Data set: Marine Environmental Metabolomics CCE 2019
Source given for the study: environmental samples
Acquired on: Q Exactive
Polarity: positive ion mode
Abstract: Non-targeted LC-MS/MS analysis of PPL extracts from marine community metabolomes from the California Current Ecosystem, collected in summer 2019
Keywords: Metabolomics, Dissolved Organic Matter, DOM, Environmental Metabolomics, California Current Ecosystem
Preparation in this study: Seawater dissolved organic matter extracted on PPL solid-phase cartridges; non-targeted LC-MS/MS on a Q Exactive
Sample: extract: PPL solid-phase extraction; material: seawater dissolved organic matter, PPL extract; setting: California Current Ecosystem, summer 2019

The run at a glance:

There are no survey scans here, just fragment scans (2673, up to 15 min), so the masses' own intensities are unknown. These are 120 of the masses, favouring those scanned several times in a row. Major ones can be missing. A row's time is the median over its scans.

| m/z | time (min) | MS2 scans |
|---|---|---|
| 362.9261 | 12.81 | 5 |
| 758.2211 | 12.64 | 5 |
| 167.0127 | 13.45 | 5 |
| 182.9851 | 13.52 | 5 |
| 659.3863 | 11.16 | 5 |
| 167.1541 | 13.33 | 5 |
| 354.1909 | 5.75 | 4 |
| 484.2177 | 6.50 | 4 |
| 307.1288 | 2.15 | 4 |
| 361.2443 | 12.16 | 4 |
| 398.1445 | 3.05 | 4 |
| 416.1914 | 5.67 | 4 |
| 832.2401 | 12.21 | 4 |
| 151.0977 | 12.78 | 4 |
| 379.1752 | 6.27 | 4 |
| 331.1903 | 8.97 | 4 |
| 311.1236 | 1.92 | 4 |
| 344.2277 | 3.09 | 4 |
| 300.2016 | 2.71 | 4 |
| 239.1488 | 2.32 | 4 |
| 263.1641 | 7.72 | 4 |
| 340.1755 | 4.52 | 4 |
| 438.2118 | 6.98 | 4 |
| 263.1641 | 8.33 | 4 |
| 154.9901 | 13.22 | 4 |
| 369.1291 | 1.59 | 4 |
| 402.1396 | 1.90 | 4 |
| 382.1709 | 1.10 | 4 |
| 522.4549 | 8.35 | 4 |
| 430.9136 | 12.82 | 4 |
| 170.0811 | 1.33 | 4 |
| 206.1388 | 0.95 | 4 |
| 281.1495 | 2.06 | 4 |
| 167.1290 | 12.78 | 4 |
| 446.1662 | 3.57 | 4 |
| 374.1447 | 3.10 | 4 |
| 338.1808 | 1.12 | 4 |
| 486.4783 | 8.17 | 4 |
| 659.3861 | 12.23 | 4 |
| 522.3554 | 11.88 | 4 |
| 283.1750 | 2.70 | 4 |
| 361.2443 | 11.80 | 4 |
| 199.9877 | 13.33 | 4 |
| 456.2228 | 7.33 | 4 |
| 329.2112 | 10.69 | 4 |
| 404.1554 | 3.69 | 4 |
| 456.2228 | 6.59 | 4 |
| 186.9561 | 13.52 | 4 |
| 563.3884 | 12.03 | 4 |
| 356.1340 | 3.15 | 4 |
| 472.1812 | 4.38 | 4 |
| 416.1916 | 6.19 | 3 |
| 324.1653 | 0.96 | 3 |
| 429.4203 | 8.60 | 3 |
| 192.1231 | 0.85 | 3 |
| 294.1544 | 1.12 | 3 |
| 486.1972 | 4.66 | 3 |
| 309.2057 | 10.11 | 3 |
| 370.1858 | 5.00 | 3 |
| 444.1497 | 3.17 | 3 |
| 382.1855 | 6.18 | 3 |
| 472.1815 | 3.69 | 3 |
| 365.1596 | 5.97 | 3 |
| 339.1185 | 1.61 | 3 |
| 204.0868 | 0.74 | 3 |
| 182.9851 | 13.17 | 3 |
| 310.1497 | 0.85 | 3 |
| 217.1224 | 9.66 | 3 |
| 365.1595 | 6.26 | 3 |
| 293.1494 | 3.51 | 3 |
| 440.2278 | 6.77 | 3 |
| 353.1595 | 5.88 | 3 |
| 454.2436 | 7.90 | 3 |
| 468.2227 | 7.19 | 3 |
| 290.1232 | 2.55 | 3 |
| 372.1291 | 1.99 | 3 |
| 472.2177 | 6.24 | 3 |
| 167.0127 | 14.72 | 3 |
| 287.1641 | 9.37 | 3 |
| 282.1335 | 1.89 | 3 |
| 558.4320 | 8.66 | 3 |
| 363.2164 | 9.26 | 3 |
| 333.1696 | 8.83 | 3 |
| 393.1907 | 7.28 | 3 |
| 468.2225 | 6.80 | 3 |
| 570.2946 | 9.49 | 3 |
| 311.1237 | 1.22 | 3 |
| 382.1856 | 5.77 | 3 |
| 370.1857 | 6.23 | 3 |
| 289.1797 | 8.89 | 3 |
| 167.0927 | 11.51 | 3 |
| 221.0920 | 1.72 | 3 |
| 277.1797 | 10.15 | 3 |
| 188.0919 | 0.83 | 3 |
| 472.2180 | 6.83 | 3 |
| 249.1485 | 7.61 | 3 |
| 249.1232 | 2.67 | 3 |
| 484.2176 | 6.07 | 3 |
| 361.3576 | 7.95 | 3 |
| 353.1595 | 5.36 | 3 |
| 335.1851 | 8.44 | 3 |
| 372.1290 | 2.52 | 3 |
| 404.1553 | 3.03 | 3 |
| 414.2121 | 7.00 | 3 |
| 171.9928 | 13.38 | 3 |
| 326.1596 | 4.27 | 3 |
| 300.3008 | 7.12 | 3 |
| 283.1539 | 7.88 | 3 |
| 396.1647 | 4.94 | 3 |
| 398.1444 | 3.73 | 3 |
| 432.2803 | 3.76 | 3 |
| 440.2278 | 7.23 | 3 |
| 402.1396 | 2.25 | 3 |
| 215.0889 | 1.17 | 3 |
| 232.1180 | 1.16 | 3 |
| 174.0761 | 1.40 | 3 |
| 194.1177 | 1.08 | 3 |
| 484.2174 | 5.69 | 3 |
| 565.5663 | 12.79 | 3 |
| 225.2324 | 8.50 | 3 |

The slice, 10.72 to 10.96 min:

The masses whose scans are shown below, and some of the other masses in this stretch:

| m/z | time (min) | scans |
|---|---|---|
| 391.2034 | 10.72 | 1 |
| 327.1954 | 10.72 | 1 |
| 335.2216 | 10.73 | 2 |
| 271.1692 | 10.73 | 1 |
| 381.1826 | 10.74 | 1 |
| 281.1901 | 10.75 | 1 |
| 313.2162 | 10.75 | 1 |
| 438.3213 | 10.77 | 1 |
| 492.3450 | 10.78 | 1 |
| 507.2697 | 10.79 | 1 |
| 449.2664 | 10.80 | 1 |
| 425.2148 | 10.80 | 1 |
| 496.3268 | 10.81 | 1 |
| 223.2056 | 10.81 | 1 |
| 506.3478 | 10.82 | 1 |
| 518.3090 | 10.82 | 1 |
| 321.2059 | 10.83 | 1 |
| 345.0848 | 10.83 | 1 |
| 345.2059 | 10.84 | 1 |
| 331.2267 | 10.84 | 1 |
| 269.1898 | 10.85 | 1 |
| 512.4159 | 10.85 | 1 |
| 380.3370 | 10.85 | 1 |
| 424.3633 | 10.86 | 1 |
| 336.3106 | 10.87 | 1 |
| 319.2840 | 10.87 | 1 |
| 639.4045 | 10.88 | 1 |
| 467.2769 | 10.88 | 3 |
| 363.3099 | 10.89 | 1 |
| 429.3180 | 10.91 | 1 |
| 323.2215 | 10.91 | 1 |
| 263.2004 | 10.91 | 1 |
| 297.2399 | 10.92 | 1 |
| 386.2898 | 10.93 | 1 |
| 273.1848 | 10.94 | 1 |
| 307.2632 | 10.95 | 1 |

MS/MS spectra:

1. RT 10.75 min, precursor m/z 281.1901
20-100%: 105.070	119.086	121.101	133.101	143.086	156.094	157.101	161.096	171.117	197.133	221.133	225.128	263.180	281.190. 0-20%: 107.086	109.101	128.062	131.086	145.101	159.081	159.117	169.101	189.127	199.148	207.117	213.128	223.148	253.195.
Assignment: Ion formula C20H25O+; adduct and structure open. Estimated probability 1.00.
Peak formulas, by exact mass: 281.190 C20H25O+ precursor | 263.180 C20H23+ (H2O lost) | 253.195 C19H25+ (CO lost) | 225.128 C16H17O+ (C4H8 lost) | 223.148 C17H19+ (C3H6O lost) | 221.133 C17H17+ (C3H8O lost) | 213.128 C15H17O+ (C5H8 lost) | 207.117 C16H15+ (C4H10O lost) | 199.148 C15H19+ (C5H6O lost) | 197.133 C15H17+ (C5H8O lost) | 189.127 C13H17O+ (C7H8 lost) | 171.117 C13H15+ (C7H10O lost) | 169.101 C13H13+ (C7H12O lost) | 161.096 C11H13O+ (C9H12 lost) | 159.117 C12H15+ (C8H10O lost) | 159.081 C11H11O+ (C9H14 lost) | 157.101 C12H13+ (C8H12O lost) | 156.094 C12H12+• | 143.086 C11H11+ (C9H14O lost) | 131.086 C10H11+ (C10H14O lost) | 128.062 C10H8+• | 121.101 C9H13+ (C11H12O lost) | 119.086 C9H11+ (C11H14O lost) | 109.101 C8H13+ (C12H12O lost) | 107.086 C8H11+ (C12H14O lost) | 105.070 C8H9+ (C12H16O lost)

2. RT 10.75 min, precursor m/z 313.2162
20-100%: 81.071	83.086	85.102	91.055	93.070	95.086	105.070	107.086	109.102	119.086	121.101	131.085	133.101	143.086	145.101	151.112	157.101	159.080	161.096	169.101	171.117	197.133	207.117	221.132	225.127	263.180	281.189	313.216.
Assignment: Ion formula C21H29O2+; adduct and structure open. Estimated probability 1.00.
Peak formulas, by exact mass: 313.216 C21H29O2+ precursor | 263.180 C20H23+ | 225.127 C16H17O+ (C5H12O lost) | 197.133 C15H17+ (C6H12O2 lost) | 171.117 C13H15+ (C8H14O2 lost) | 169.101 C13H13+ (C8H16O2 lost) | 161.096 C11H13O+ (C10H16O lost) | 159.080 C11H11O+ (C10H18O lost) | 157.101 C12H13+ (C9H16O2 lost) | 151.112 C10H15O+ (C11H14O lost) | 143.086 C11H11+ (C10H18O2 lost) | 131.085 C10H11+ (C11H18O2 lost) | 121.101 C9H13+ (C12H16O2 lost) | 119.086 C9H11+ (C12H18O2 lost) | 109.102 C8H13+ | 107.086 C8H11+ | 105.070 C8H9+ | 95.086 C7H11+ | 93.070 C7H9+ | 91.055 C7H7+ | 85.102 C6H13+ | 83.086 C6H11+ | 81.071 C6H9+
Chance of each structure for C21H28O2 [M+H]+: 0.14 dydrogesterone, CC(=O)C1CCC2C3C=CC4=CC(=O)CCC4(C)C3CCC12C | 0.86 something else

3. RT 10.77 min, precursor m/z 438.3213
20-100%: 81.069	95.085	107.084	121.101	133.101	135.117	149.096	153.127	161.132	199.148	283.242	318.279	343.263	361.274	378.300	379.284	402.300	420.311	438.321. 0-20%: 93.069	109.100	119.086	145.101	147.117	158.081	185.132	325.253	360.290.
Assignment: Ion formula C25H44NO5+; adduct and structure open. Estimated probability 0.99.
Peak formulas, by exact mass: 438.321 C25H44NO5+ precursor | 420.311 C25H42NO4+ (H2O lost) | 402.300 C25H40NO3+ (2 H2O lost) | 379.284 C23H39O4+ (C2H5NO lost) | 378.300 C23H40NO3+ (C2H4O2 lost) | 361.274 C23H37O3+ (C2H7NO2 lost) | 360.290 C23H38NO2+ (C2H6O3 lost) | 343.263 C23H35O2+ | 325.253 C23H33O+ | 318.279 C21H36NO+ (C4H8O4 lost) | 199.148 C15H19+ | 185.132 C14H17+ | 161.132 C12H17+ | 158.081 C7H12NO3+ | 153.127 C10H17O+ | 149.096 C10H13O+ | 147.117 C11H15+ | 135.117 C10H15+ | 121.101 C9H13+ | 119.086 C9H11+ | 81.069 C6H9+

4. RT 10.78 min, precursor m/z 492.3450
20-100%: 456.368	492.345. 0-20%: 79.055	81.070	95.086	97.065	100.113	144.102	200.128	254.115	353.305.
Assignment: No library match. No confident formula. By mass alone: 144.102 C7H14NO2+, 100.113 C6H14N+, 97.065 C6H9O+.

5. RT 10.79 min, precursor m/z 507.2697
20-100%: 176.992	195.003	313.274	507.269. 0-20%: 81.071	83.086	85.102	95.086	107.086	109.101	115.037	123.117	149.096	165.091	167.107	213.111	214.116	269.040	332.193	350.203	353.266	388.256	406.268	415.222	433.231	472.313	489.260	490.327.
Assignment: Lipid LPG 16:0 (C22H45O9P, [M+Na]+); chains and positions are not fixed. Estimated probability 0.91.
Peak formulas, by exact mass: 507.269 C22H45NaO9P+ precursor | 489.260 C22H43NaO8P+ (H2O lost) | 415.222 C19H37NaO6P+ (C3H8O3 lost) | 313.274 C19H37O3+ (C3H8NaO6P lost) | 195.003 C3H9NaO6P+ | 176.992 C3H7NaO5P+ | 167.107 C10H15O2+ | 109.101 C8H13+ | 95.086 C7H11+ | 85.102 C6H13+ | 83.086 C6H11+ | 81.071 C6H9+

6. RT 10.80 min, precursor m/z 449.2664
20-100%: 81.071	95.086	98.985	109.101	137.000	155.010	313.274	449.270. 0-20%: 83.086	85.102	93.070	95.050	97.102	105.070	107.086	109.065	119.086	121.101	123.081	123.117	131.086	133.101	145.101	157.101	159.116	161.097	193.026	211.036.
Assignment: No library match. Formula candidates: C22H42O7P+ 0.44. By mass alone: 157.101 C12H13+, 131.086 C10H11+, 123.117 C9H15+, 123.081 C8H11O+, 121.101 C9H13+, 119.086 C9H11+, 109.101 C8H13+, 109.065 C7H9O+, 107.086 C8H11+, 105.070 C8H9+, 97.102 C7H13+, 95.086 C7H11+, 95.050 C6H7O+, 93.070 C7H9+, 85.102 C6H13+, 83.086 C6H11+, 81.071 C6H9+.

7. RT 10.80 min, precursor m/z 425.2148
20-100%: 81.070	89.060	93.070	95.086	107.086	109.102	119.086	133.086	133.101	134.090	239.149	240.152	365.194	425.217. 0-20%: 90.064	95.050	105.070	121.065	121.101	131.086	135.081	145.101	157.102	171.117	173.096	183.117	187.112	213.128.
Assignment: Likely formula C20H34O8 ([M+Na]+, ion C20H34NaO8+). A better scan would help confirm this. Estimated probability 0.81.
Peak formulas, by exact mass: 425.217 C20H34NaO8+ precursor | 365.194 C18H30NaO6+ (C2H4O2 lost) | 240.152 C17H20O+• | 239.149 C10H23O6+ (C10H11NaO2 lost) | 213.128 C15H17O+ | 187.112 C13H15O+ | 183.117 C14H15+ | 171.117 C13H15+ | 157.102 C12H13+ | 135.081 C9H11O+ | 131.086 C10H11+ | 121.101 C9H13+ | 121.065 C8H9O+ | 119.086 C9H11+ | 109.102 C8H13+ | 107.086 C8H11+ | 105.070 C8H9+ | 95.086 C7H11+ | 95.050 C6H7O+ | 93.070 C7H9+ | 89.060 C4H9O2+ | 81.070 C6H9+

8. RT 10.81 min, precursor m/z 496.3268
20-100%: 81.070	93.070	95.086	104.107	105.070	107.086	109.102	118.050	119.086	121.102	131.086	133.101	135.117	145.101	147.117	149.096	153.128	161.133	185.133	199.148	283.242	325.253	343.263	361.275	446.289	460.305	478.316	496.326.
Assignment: Ion formula C27H46NO7+; adduct and structure open. Estimated probability 0.96.
Peak formulas, by exact mass: 496.326 C27H46NO7+ precursor | 478.316 C27H44NO6+ (H2O lost) | 361.275 C23H37O3+ (C4H9NO4 lost) | 343.263 C23H35O2+ (C4H11NO5 lost) | 283.242 C21H31+ | 199.148 C15H19+ | 185.133 C14H17+ | 161.133 C12H17+ | 153.128 C10H17O+ | 149.096 C10H13O+ | 147.117 C11H15+ | 135.117 C10H15+ | 131.086 C10H11+ | 121.102 C9H13+ | 119.086 C9H11+ | 118.050 C4H8NO3+ | 109.102 C8H13+ | 107.086 C8H11+ | 105.070 C8H9+ | 104.107 C5H14NO+ | 95.086 C7H11+ | 93.070 C7H9+ | 81.070 C6H9+

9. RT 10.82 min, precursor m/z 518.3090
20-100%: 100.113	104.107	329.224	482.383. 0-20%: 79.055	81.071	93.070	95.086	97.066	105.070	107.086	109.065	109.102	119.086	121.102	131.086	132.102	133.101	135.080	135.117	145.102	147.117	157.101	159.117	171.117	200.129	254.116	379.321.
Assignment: Tentative composition C27H45NNaO7+. Another ion of the same compound would help confirm this. Estimated probability 0.87.
Peak formulas, by exact mass: 379.321 C24H43O3+ (C3H2NNaO4 lost) | 254.116 C14H17NNaO2+ | 200.129 C10H18NO3+ | 171.117 C13H15+ | 159.117 C12H15+ | 157.101 C12H13+ | 147.117 C11H15+ | 135.117 C10H15+ | 135.080 C9H11O+ | 132.102 C6H14NO2+ | 131.086 C10H11+ | 121.102 C9H13+ | 119.086 C9H11+ | 109.102 C8H13+ | 109.065 C7H9O+ | 107.086 C8H11+ | 105.070 C8H9+ | 104.107 C5H14NO+ | 100.113 C6H14N+ | 97.066 C6H9O+ | 95.086 C7H11+ | 93.070 C7H9+ | 81.071 C6H9+ | 79.055 C6H7+

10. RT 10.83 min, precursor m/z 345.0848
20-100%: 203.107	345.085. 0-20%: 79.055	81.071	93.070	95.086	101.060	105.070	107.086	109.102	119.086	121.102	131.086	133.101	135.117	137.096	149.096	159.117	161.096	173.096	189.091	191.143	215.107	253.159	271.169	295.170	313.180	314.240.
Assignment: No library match. No confident formula. By mass alone: 161.096 C11H13O+, 149.096 C10H13O+, 137.096 C9H13O+, 135.117 C10H15+, 131.086 C10H11+, 121.102 C9H13+, 119.086 C9H11+, 109.102 C8H13+, 107.086 C8H11+, 105.070 C8H9+, 101.060 C5H9O2+, 95.086 C7H11+, 93.070 C7H9+, 81.071 C6H9+, 79.055 C6H7+.

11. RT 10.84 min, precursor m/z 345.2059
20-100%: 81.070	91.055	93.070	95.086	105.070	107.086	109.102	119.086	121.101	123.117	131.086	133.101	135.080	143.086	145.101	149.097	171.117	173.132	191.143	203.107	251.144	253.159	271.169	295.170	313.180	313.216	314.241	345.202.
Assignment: Ion formula C21H29O4+; adduct and structure open. Estimated probability 0.99.
Peak formulas, by exact mass: 313.180 C20H25O3+ (CH4O lost) | 295.170 C20H23O2+ | 271.169 C18H23O2+ (C3H6O2 lost) | 253.159 C18H21O+ (C3H8O3 lost) | 251.144 C18H19O+ | 203.107 C13H15O2+ (C8H14O2 lost) | 191.143 C13H19O+ (C8H10O3 lost) | 173.132 C13H17+ (C8H12O4 lost) | 171.117 C13H15+ (C8H14O4 lost) | 149.097 C10H13O+ (C11H16O3 lost) | 143.086 C11H11+ | 135.080 C9H11O+ | 131.086 C10H11+ | 123.117 C9H15+ | 121.101 C9H13+ | 119.086 C9H11+ | 109.102 C8H13+ | 107.086 C8H11+ | 105.070 C8H9+ | 95.086 C7H11+ | 93.070 C7H9+ | 91.055 C7H7+ | 81.070 C6H9+

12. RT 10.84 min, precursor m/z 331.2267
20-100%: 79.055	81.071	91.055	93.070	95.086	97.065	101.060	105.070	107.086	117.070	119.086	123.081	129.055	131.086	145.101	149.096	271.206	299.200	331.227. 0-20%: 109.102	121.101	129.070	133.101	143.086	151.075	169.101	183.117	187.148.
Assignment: Tentatively the lipid FA 20:6;O methyl ester (C21H30O3, [M+H]+). Estimated probability 0.56.
Peak formulas, by exact mass: 331.227 C21H31O3+ precursor | 299.200 C20H27O2+ (CH4O lost) | 271.206 C19H27O+ (C2H4O2 lost) | 187.148 C14H19+ (C7H12O3 lost) | 183.117 C14H15+ (C7H16O3 lost) | 169.101 C13H13+ (C8H18O3 lost) | 151.075 C9H11O2+ (C12H20O lost) | 149.096 C10H13O+ (C11H18O2 lost) | 143.086 C11H11+ (C10H20O3 lost) | 131.086 C10H11+ | 129.070 C10H9+ | 129.055 C6H9O3+ | 123.081 C8H11O+ | 121.101 C9H13+ | 119.086 C9H11+ | 117.070 C9H9+ | 109.102 C8H13+ | 107.086 C8H11+ | 105.070 C8H9+ | 101.060 C5H9O2+ | 97.065 C6H9O+ | 95.086 C7H11+ | 93.070 C7H9+ | 91.055 C7H7+ | 81.071 C6H9+ | 79.055 C6H7+

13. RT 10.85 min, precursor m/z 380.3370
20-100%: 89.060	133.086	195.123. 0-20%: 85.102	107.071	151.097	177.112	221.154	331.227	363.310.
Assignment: Tentatively 3,6,9,12-Tetraoxatetracosan-1-ol, CCCCCCCCCCCCOCCOCCOCCOCCO or a related isomer (C20H42O5, [M+NH4]+). Estimated probability 0.68. Class: Organooxygen compounds.
Peak formulas, by exact mass: 363.310 C20H43O5+ (NH3 lost) | 195.123 C8H19O5+ (C12H27N lost) | 151.097 C6H15O4+ | 107.071 C4H11O3+ | 85.102 C6H13+

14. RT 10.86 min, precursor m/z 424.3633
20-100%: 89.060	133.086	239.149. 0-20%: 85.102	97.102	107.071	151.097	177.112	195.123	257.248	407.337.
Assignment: Likely Laureth-5, CCCCCCCCCCCCOCCOCCOCCOCCOCCO or a close isomer (C22H46O6, [M+NH4]+). Estimated probability 0.82. Class: Organooxygen compounds.
Peak formulas, by exact mass: 407.337 C22H47O6+ (NH3 lost) | 239.149 C10H23O6+ (C12H27N lost) | 151.097 C6H15O4+ | 85.102 C6H13+

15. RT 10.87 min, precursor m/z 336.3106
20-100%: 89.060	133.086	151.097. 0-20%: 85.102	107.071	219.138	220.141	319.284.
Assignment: Likely Triethylene Glycol Monododecyl Ether, CCCCCCCCCCCCOCCOCCOCCO or a close isomer (C18H38O4, [M+NH4]+). Estimated probability 0.72. Class: Organooxygen compounds.
Peak formulas, by exact mass: 151.097 C6H15O4+ (C12H27N lost) | 107.071 C4H11O3+ | 85.102 C6H13+

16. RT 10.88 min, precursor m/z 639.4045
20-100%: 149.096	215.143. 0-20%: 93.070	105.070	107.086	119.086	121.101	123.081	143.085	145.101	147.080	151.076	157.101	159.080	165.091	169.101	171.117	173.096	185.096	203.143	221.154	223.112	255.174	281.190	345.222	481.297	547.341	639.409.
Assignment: Tentative composition C42H55O5+. Estimated probability 0.58.
Peak formulas, by exact mass: 639.409 C42H55O5+ precursor | 345.222 C25H29O+ | 223.112 C16H15O+ | 221.154 C14H21O2+ | 215.143 C15H19O+ | 203.143 C14H19O+ | 185.096 C13H13O+ | 173.096 C12H13O+ | 171.117 C13H15+ | 165.091 C10H13O2+ | 157.101 C12H13+ | 151.076 C9H11O2+ | 149.096 C10H13O+ | 147.080 C10H11O+ | 123.081 C8H11O+ | 121.101 C9H13+ | 119.086 C9H11+ | 107.086 C8H11+ | 105.070 C8H9+ | 93.070 C7H9+

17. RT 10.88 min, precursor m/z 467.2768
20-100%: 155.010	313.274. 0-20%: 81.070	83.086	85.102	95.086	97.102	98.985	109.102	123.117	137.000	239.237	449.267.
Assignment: Tentative composition C22H44O8P+. Estimated probability 0.68.
Peak formulas, by exact mass: 449.267 C22H42O7P+ (H2O lost) | 313.274 C19H37O3+ (C3H7O5P lost) | 239.237 C16H31O+ | 155.010 C3H8O5P+ | 137.000 C3H6O4P+ | 109.102 C8H13+ | 98.985 H4O4P+ | 97.102 C7H13+ | 95.086 C7H11+ | 85.102 C6H13+ | 83.086 C6H11+ | 81.070 C6H9+

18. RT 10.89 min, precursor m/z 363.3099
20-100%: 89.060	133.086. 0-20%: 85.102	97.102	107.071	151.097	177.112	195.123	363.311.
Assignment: Comes out with scan 13, and together they fit one molecule, C20H42O5, as [M+NH4]+ there and [M+H]+ here. Tentatively 3,6,9,12-Tetraoxatetracosan-1-ol, CCCCCCCCCCCCOCCOCCOCCOCCO or a related isomer (C20H42O5, [M+H]+). Estimated probability 0.58. Class: Organooxygen compounds.
Peak formulas, by exact mass: 363.311 C20H43O5+ precursor | 195.123 C8H19O5+ (C12H24 lost) | 151.097 C6H15O4+ | 85.102 C6H13+
Chance of each structure for C20H42O5 [M+H]+: 0.30 3,6,9,12-Tetraoxatetracosan-1-ol, CCCCCCCCCCCCOCCOCCOCCOCCO | 0.03 2-[2-[2-[2-(3-methylundecoxy)ethoxy]ethoxy]ethoxy]ethanol, CCCCCCCCC(C)CCOCCOCCOCCOCCO | 0.67 something else

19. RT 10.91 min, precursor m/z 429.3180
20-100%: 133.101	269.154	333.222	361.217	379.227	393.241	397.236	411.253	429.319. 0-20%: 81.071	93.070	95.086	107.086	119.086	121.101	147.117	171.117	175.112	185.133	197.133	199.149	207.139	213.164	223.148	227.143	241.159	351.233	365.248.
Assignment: Comes out with scan 14, and together they fit one molecule, C22H46O6, as [M+NH4]+ there and [M+Na]+ here. The ion is then C22H46NaO6+.

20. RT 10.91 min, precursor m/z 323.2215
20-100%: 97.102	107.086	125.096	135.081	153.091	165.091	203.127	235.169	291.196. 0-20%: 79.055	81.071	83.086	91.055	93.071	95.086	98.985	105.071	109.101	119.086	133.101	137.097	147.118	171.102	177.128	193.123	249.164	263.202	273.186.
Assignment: Likely formula C19H30O4 ([M+H]+, ion C19H31O4+). Estimated probability 0.86.
Peak formulas, by exact mass: 291.196 C18H27O3+ (CH4O lost) | 273.186 C18H25O2+ | 263.202 C17H27O2+ (C2H4O2 lost) | 235.169 C15H23O2+ (C4H8O2 lost) | 193.123 C12H17O2+ (C7H14O2 lost) | 177.128 C12H17O+ (C7H14O3 lost) | 171.102 C9H15O3+ (C10H16O lost) | 165.091 C10H13O2+ (C9H18O2 lost) | 153.091 C9H13O2+ (C10H18O2 lost) | 147.118 C11H15+ (C8H16O4 lost) | 137.097 C9H13O+ (C10H18O3 lost) | 135.081 C9H11O+ (C10H20O3 lost) | 125.096 C8H13O+ (C11H18O3 lost) | 119.086 C9H11+ | 109.101 C8H13+ | 107.086 C8H11+ | 105.071 C8H9+ | 97.102 C7H13+ | 95.086 C7H11+ | 93.071 C7H9+ | 91.055 C7H7+ | 83.086 C6H11+ | 81.071 C6H9+ | 79.055 C6H7+

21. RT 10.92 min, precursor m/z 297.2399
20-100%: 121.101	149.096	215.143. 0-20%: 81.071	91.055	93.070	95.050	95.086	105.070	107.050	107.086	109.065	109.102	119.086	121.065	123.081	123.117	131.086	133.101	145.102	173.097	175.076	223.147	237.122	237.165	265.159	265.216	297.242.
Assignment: Ion formula C16H34NaO3+; adduct and structure open. Another ion of the same compound would help confirm this.

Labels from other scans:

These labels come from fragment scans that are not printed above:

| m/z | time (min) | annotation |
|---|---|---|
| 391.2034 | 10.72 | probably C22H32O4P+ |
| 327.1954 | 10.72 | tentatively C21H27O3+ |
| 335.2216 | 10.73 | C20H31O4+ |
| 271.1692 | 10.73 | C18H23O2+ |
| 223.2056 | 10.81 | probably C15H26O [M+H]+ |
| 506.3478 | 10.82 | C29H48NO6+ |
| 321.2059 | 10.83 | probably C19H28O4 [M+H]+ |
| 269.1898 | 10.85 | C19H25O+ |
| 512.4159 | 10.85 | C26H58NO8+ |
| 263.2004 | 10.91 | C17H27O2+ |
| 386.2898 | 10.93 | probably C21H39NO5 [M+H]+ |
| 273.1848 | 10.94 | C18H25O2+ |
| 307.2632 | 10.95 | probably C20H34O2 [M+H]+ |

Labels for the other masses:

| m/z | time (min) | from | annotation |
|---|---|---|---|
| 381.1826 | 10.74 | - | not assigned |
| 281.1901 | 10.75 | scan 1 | C20H25O+ |
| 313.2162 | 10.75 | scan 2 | C21H29O2+ |
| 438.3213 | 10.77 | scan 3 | C25H44NO5+ |
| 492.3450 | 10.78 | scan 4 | not assigned |
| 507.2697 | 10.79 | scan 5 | LPG 16:0, C22H45O9P [M+Na]+ |
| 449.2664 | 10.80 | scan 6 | not assigned |
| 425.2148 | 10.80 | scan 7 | probably C20H34O8 [M+Na]+ |
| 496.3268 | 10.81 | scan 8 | C27H46NO7+ |
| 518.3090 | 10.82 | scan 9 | tentatively C27H45NNaO7+ |
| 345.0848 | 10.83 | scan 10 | not assigned |
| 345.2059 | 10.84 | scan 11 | C21H29O4+ |
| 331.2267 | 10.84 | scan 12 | tentatively FA 20:6;O methyl ester, C21H30O3 [M+H]+ |
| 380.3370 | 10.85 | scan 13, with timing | probably [M+NH4]+ of the molecule that gives 363.3099 (tentatively 3,6,9,12-Tetraoxatetracosan-1-ol or an isomer), usually a lab contaminant |
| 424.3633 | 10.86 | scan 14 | likely Laureth-5 or an isomer, C22H46O6 [M+NH4]+, usually a lab contaminant |
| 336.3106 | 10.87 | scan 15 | likely Triethylene Glycol Monododecyl Ether or an isomer, C18H38O4 [M+NH4]+, usually a lab contaminant |
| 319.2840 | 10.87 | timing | probably [M+H]+ of the molecule that gives 336.3106 (likely Triethylene Glycol Monododecyl Ether or an isomer), usually a lab contaminant |
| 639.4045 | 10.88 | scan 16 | tentatively C42H55O5+ |
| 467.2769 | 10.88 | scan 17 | tentatively C22H44O8P+ |
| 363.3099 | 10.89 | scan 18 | tentatively 3,6,9,12-Tetraoxatetracosan-1-ol or an isomer, C20H42O5 [M+H]+, usually a lab contaminant |
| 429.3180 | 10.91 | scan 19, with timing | probably [M+Na]+ of the molecule that gives 424.3633 (likely Laureth-5 or an isomer), usually a lab contaminant |
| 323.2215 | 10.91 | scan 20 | probably C19H30O4 [M+H]+ |
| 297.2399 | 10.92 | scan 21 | probably C16H34NaO3+ |

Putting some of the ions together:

- At 10.86 min, 2 masses probably come from one molecule, likely Laureth-5 or an isomer (C22H46O6), usually a lab contaminant: 424.3633 [M+NH4]+ and 429.3180 [M+Na]+.
- At 10.87 min, 2 masses probably come from one molecule, likely Triethylene Glycol Monododecyl Ether or an isomer (C18H38O4), usually a lab contaminant: 336.3106 [M+NH4]+ and 319.2840 [M+H]+.
- At 10.89 min, 2 masses probably come from one molecule, tentatively 3,6,9,12-Tetraoxatetracosan-1-ol or an isomer (C20H42O5), usually a lab contaminant: 363.3099 [M+H]+ and 380.3370 [M+NH4]+.